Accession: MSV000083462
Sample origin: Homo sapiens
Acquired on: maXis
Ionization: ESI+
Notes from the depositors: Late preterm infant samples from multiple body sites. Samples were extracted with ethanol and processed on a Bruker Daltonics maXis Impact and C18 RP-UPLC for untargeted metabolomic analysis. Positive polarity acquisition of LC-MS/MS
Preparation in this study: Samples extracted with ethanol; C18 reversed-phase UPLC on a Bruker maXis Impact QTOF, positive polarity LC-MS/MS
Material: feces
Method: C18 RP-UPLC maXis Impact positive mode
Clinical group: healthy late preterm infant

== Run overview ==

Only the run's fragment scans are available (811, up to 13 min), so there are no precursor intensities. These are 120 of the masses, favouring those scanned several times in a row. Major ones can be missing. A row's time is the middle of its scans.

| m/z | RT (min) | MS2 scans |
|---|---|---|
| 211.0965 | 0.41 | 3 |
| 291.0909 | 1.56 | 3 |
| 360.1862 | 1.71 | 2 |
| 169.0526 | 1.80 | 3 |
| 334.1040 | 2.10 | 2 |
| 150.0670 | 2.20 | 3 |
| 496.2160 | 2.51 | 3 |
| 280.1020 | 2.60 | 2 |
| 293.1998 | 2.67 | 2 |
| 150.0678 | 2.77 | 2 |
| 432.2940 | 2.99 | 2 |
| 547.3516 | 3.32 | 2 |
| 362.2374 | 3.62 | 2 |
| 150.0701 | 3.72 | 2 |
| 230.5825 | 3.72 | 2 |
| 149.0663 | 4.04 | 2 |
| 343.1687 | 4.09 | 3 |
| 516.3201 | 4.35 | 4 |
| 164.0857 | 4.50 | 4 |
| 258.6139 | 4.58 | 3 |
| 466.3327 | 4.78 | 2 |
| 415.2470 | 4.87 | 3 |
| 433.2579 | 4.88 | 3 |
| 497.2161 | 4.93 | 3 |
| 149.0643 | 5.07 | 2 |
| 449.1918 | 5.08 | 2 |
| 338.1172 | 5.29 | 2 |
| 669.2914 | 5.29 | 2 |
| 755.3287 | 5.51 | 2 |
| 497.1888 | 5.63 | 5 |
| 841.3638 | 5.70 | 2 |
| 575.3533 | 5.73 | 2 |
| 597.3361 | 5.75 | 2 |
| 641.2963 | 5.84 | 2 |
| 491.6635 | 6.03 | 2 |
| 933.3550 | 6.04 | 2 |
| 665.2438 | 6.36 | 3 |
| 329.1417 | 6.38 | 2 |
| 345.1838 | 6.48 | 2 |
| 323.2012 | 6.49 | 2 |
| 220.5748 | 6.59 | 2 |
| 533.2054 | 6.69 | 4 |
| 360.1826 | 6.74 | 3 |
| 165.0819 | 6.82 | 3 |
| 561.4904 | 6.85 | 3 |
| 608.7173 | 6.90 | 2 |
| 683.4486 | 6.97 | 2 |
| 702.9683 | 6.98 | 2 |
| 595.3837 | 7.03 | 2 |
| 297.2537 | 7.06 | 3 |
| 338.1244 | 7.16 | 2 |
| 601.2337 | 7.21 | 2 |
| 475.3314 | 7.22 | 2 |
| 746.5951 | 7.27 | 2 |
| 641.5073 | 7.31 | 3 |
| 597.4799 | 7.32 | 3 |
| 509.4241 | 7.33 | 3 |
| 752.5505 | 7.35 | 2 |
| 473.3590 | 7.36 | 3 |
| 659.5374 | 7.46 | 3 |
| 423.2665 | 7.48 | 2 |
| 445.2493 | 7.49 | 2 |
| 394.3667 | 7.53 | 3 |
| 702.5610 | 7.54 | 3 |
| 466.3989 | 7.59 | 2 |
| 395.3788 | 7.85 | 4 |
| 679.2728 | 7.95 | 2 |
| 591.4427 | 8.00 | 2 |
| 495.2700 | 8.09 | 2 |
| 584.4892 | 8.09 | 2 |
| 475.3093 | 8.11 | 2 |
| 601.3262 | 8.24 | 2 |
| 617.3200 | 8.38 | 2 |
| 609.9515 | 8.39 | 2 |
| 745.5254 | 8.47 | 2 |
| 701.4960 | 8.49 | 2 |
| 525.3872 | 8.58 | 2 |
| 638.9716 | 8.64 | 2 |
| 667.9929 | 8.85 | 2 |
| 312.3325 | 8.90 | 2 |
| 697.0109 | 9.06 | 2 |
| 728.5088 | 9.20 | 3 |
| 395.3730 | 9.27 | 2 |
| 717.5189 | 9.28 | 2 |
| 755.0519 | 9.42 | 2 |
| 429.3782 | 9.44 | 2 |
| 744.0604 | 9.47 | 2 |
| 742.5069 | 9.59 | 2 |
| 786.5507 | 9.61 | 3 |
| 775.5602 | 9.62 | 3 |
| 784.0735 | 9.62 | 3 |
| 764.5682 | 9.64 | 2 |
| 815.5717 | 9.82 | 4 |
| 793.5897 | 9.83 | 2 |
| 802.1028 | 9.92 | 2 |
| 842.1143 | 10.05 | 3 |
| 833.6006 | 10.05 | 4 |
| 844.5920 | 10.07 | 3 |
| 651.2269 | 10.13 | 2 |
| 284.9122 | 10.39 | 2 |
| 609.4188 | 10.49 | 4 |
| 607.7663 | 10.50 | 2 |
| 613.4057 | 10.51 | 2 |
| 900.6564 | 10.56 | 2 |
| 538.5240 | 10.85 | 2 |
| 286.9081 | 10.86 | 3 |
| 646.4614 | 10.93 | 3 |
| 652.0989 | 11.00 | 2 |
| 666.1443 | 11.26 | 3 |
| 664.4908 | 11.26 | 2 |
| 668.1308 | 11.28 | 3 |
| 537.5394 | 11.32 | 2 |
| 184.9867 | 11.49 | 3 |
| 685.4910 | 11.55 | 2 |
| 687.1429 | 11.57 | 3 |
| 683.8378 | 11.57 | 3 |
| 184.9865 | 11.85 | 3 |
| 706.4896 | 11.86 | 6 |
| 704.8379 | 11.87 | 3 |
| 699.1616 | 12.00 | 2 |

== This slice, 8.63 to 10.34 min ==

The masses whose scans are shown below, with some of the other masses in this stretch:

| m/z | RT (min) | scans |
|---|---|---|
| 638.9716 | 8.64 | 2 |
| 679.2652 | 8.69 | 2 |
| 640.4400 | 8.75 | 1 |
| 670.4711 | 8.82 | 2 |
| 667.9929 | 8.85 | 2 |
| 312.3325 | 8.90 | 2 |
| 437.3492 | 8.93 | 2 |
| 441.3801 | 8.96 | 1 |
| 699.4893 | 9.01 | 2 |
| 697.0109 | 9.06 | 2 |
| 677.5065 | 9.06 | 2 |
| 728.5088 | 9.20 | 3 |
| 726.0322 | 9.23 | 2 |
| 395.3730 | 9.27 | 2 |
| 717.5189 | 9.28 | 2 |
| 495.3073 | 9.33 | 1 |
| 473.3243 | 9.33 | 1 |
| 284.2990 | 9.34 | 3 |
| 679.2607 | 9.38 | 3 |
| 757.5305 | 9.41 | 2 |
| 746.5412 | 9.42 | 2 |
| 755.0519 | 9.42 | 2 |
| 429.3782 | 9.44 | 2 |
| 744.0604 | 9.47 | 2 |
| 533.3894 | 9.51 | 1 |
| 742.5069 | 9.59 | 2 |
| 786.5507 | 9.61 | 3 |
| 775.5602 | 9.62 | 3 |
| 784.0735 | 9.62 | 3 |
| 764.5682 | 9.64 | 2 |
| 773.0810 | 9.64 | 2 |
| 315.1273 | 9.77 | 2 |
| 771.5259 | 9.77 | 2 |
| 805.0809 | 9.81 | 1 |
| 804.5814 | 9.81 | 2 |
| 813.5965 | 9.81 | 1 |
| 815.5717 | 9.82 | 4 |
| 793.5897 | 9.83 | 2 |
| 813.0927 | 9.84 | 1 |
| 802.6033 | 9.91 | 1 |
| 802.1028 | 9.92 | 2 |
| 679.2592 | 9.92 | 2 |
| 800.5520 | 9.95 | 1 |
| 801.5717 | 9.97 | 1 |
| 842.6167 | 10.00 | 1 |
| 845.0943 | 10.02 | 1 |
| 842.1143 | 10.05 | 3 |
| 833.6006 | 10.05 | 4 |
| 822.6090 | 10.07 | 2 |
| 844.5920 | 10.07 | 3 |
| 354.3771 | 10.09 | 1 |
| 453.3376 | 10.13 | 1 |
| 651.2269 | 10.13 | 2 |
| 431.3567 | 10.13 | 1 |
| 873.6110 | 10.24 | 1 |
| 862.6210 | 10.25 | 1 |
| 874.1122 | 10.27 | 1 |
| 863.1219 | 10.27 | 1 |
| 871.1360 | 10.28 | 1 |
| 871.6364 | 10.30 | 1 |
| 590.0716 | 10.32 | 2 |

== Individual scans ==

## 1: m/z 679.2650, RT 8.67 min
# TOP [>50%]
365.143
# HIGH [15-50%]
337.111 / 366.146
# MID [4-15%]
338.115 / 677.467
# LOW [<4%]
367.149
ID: Candidate ion formulas, none certain: C33H43O15+ 0.14. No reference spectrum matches.

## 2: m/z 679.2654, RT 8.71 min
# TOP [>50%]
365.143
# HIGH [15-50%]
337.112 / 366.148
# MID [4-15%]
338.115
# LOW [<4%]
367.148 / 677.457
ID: Candidate ion formulas, none certain: C33H43O15+ 0.12. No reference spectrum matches.

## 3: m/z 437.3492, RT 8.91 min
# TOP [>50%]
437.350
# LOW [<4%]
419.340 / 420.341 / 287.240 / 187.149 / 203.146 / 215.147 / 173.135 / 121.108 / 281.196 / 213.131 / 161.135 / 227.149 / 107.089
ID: Mass differences fit H2O to 419.340. Formula: undetermined. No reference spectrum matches.

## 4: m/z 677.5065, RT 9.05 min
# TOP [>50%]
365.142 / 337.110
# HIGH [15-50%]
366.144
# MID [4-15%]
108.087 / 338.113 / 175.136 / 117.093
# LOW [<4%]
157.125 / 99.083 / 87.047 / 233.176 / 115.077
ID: Ion formula probably C37H70N2NaO7+. A better scan would help confirm this.

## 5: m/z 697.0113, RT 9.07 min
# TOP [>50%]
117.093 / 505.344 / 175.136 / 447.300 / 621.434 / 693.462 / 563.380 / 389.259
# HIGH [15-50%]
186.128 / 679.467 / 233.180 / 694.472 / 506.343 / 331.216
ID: Fragments with one fitting formula: 117.093 C6H13O2+. Formula: undetermined. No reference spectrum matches.

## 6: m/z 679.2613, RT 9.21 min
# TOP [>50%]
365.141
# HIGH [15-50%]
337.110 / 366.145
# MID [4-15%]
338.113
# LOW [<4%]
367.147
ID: Candidate ion formulas, none certain: C33H43O15+ 0.36. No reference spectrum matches.

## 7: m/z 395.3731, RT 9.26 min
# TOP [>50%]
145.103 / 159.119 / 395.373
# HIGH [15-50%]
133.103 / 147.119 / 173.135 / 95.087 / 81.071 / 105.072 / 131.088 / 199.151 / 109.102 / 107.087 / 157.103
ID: Fragments with one fitting formula: 109.102 C8H13+, 107.087 C8H11+, 95.087 C7H11+, 81.071 C6H9+. Formula: undetermined. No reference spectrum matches.

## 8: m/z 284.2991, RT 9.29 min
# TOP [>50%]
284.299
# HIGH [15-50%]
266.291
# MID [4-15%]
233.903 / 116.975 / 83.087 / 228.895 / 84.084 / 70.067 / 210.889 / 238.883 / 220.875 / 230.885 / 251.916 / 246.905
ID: Reads as inorganic or metal-containing ion. A better scan would help confirm this.

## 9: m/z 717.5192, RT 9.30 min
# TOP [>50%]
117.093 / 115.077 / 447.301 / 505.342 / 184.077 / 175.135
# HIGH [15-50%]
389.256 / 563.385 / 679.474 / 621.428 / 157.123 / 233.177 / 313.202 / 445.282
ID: Fragments with one fitting formula: 115.077 C6H11O2+. Candidate ion formulas, none certain: C38H74N2O8P+ 0.13. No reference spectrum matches.

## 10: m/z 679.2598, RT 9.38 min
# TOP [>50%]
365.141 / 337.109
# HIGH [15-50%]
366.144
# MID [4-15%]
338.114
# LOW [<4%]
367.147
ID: Candidate ion formulas, none certain: C33H43O15+ 0.45. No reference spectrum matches.

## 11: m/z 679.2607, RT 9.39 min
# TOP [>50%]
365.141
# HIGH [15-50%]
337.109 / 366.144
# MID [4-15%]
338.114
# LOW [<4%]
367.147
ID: Candidate ion formulas, none certain: C33H43O15+ 0.41. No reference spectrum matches.

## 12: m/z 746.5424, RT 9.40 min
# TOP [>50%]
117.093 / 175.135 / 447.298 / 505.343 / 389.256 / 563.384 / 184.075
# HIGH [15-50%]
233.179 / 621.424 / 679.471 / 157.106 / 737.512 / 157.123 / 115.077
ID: Fragments with one fitting formula: 117.093 C6H13O2+. Candidate ion formulas, none certain: C40H76NO11+ 0.15. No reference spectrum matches.

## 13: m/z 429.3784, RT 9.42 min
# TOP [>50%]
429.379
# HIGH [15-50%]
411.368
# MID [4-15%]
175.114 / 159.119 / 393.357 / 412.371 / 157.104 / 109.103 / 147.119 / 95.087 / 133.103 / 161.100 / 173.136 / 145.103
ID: The ion is C29H49O2+.
Assigned peaks:
- 95.087 C7H11+
- 109.103 C8H13+
- 133.103 C10H13+
- 145.103 C11H13+
- 159.119 C12H15+
- 175.114 C12H15O+
- 393.357 C29H45+
- 429.379 precursor

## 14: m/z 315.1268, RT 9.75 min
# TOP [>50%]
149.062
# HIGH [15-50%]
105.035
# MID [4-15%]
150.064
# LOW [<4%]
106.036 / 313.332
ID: [M+H]+ of C18H18O5; probably Diethylene glycol dibenzoate, O=C(OCCOCCOC(=O)c1ccccc1)c1ccccc1 or a near isomer.
Assigned peaks:
- 105.035 C7H5O+
- 149.062 C9H9O2+
Chance of each structure for C18H18O5 [M+H]+:
- 0.45 Diethylene glycol dibenzoate, O=C(OCCOCCOC(=O)c1ccccc1)c1ccccc1
- 0.55 none of these

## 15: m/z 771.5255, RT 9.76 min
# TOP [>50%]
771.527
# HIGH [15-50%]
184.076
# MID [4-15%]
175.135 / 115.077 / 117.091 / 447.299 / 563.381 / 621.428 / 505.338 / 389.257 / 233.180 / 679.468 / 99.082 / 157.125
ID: Fragments with one fitting formula: 115.077 C6H11O2+. Formula: undetermined. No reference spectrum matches.

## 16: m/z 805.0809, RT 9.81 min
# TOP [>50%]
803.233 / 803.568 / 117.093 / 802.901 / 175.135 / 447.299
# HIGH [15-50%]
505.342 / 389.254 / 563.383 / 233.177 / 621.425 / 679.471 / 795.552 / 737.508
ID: Formula: undetermined. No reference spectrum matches.

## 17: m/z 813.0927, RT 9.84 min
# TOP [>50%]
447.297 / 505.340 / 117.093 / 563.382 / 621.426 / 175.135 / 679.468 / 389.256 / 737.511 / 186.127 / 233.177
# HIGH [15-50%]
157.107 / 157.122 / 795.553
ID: Formula: undetermined. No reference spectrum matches.

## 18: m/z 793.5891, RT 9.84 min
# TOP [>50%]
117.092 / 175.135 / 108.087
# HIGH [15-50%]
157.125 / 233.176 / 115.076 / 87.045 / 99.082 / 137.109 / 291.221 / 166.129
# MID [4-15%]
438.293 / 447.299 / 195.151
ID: Fragments with one fitting formula: 137.109 C8H13N2+, 87.045 C4H7O2+. Formula: undetermined. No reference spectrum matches.

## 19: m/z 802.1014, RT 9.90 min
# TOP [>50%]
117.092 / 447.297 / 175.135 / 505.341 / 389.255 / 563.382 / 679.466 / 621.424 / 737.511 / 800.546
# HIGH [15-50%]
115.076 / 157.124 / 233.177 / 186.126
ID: Formula: undetermined. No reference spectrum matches.

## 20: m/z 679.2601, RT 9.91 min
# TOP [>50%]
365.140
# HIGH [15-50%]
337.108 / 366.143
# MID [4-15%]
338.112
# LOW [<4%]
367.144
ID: Candidate ion formulas, none certain: C33H43O15+ 0.41. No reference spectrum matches.

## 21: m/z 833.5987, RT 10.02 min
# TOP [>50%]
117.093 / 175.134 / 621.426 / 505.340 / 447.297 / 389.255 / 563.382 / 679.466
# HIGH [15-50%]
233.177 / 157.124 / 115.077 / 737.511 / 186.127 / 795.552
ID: Formula: undetermined. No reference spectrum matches.

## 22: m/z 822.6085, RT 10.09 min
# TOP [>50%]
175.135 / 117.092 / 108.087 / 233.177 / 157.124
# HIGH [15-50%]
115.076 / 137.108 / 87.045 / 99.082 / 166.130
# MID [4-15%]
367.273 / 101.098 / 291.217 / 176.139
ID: Fragments with one fitting formula: 137.108 C8H13N2+, 101.098 C6H13O+, 99.082 C6H11O+, 87.045 C4H7O2+. Formula: undetermined. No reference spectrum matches.

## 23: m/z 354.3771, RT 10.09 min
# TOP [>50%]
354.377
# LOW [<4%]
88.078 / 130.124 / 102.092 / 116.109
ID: Ion formula probably C23H48NO+.
Assigned peaks:
- 88.078 C4H10NO+
- 102.092 C5H12NO+
- 130.124 C7H16NO+
- 354.377 precursor

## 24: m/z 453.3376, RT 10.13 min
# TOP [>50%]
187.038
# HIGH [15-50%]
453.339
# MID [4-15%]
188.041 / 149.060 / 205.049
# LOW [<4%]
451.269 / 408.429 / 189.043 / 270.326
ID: Ion formula probably C28H46NaO3+.

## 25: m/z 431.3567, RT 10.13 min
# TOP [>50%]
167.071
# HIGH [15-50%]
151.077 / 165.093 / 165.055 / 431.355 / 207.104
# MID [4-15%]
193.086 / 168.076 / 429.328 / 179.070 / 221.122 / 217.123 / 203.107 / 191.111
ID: Ion formula probably C28H47O3+. A better scan would help confirm this.
Assigned peaks:
- 151.077 C9H11O2+
- 165.055 C9H9O3+
- 165.093 C10H13O2+
- 167.071 C9H11O3+
- 179.070 C10H11O3+
- 193.086 C11H13O3+
- 203.107 C13H15O2+
- 207.104 C12H15O3+
- 217.123 C14H17O2+
- 431.355 precursor
Chance of each structure for C28H46O3 [M+H]+:
- 0.07 CC1=C(C)C2=C(CCC(C)(CCCC(C)CCCC(C)CCCC(C)C)O2)C(=O)C1=O
- 0.04 CC(=CCC1=C(O)C(C)=C(C)C(=O)C1=O)CCCC(C)CCCC(C)CCCC(C)C
- 0.03 Cc1c(O)cc2c(c1C)OC(C)(CCCC(C)CCCC(C)CCCC(C)C)CC2=O
- 0.86 none of these

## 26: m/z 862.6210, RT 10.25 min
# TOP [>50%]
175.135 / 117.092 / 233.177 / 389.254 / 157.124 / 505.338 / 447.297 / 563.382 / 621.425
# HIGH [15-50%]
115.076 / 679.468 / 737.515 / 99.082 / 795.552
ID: Fragments with one fitting formula: 99.082 C6H11O+. Formula: undetermined. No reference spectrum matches.

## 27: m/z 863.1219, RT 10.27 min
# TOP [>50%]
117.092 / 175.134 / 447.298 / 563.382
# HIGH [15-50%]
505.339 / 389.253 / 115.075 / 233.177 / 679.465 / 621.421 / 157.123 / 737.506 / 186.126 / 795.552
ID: Formula: undetermined. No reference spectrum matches.

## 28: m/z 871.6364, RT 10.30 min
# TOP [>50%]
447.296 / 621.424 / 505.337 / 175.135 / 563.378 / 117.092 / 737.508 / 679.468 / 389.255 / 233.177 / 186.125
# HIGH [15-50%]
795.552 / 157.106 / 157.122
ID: Formula: undetermined. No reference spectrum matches.

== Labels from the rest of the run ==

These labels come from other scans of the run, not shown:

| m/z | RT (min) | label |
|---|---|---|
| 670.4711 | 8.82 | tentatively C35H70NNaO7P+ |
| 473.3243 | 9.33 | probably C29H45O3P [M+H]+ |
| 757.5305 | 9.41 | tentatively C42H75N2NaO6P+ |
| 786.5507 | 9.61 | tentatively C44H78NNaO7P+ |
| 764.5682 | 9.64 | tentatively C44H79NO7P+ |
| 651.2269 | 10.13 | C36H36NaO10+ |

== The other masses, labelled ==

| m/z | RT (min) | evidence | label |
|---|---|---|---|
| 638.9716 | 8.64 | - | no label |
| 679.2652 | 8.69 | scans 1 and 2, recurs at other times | no label (perhaps background, or a peak's tail) |
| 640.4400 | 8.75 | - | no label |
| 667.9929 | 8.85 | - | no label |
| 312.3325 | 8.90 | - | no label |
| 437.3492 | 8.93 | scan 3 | no label |
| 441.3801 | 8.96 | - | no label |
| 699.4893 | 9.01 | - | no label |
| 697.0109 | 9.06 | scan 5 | no label |
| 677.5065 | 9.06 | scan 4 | tentatively C37H70N2NaO7+ |
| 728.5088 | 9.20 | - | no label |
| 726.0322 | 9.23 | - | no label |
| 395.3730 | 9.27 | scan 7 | no label |
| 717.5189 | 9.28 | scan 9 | no label |
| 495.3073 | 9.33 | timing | probably [M+Na]+ of the molecule that gives 473.3243 (C29H45O3P) |
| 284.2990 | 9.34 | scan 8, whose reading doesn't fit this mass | no label |
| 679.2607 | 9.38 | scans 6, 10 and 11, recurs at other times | no label (perhaps background, or a peak's tail) |
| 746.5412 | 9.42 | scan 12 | no label |
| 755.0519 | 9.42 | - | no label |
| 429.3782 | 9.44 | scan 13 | C29H49O2+ |
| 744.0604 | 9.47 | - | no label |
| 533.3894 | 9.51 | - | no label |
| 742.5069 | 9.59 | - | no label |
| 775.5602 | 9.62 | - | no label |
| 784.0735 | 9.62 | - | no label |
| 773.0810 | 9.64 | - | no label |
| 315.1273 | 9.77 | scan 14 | likely Diethylene glycol dibenzoate or an isomer, C18H18O5 [M+H]+, usually a lab contaminant |
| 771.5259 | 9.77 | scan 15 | no label |
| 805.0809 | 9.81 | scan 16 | no label |
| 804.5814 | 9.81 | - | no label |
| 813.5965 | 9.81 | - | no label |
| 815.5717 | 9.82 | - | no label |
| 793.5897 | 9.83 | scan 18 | no label |
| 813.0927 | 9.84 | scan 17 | no label |
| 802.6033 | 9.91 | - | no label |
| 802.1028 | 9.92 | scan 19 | no label |
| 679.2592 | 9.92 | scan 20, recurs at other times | no label (perhaps background, or a peak's tail) |
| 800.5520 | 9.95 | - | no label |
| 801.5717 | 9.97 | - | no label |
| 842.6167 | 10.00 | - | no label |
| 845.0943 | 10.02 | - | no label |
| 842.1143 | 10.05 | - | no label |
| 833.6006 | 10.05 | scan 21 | no label |
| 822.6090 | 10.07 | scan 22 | no label |
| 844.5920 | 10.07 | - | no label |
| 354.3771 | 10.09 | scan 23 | tentatively C23H48NO+ |
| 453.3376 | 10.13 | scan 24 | tentatively C28H46NaO3+ |
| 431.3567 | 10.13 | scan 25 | tentatively C28H47O3+ |
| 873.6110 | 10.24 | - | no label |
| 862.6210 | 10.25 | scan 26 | no label |
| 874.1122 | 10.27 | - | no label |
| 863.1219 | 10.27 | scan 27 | no label |
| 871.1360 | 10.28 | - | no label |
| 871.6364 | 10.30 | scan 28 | no label |
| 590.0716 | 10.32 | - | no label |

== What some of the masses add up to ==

- At 9.33 min, 2 masses probably come from one molecule, C29H45O3P: 473.3243 [M+H]+ and 495.3073 [M+Na]+.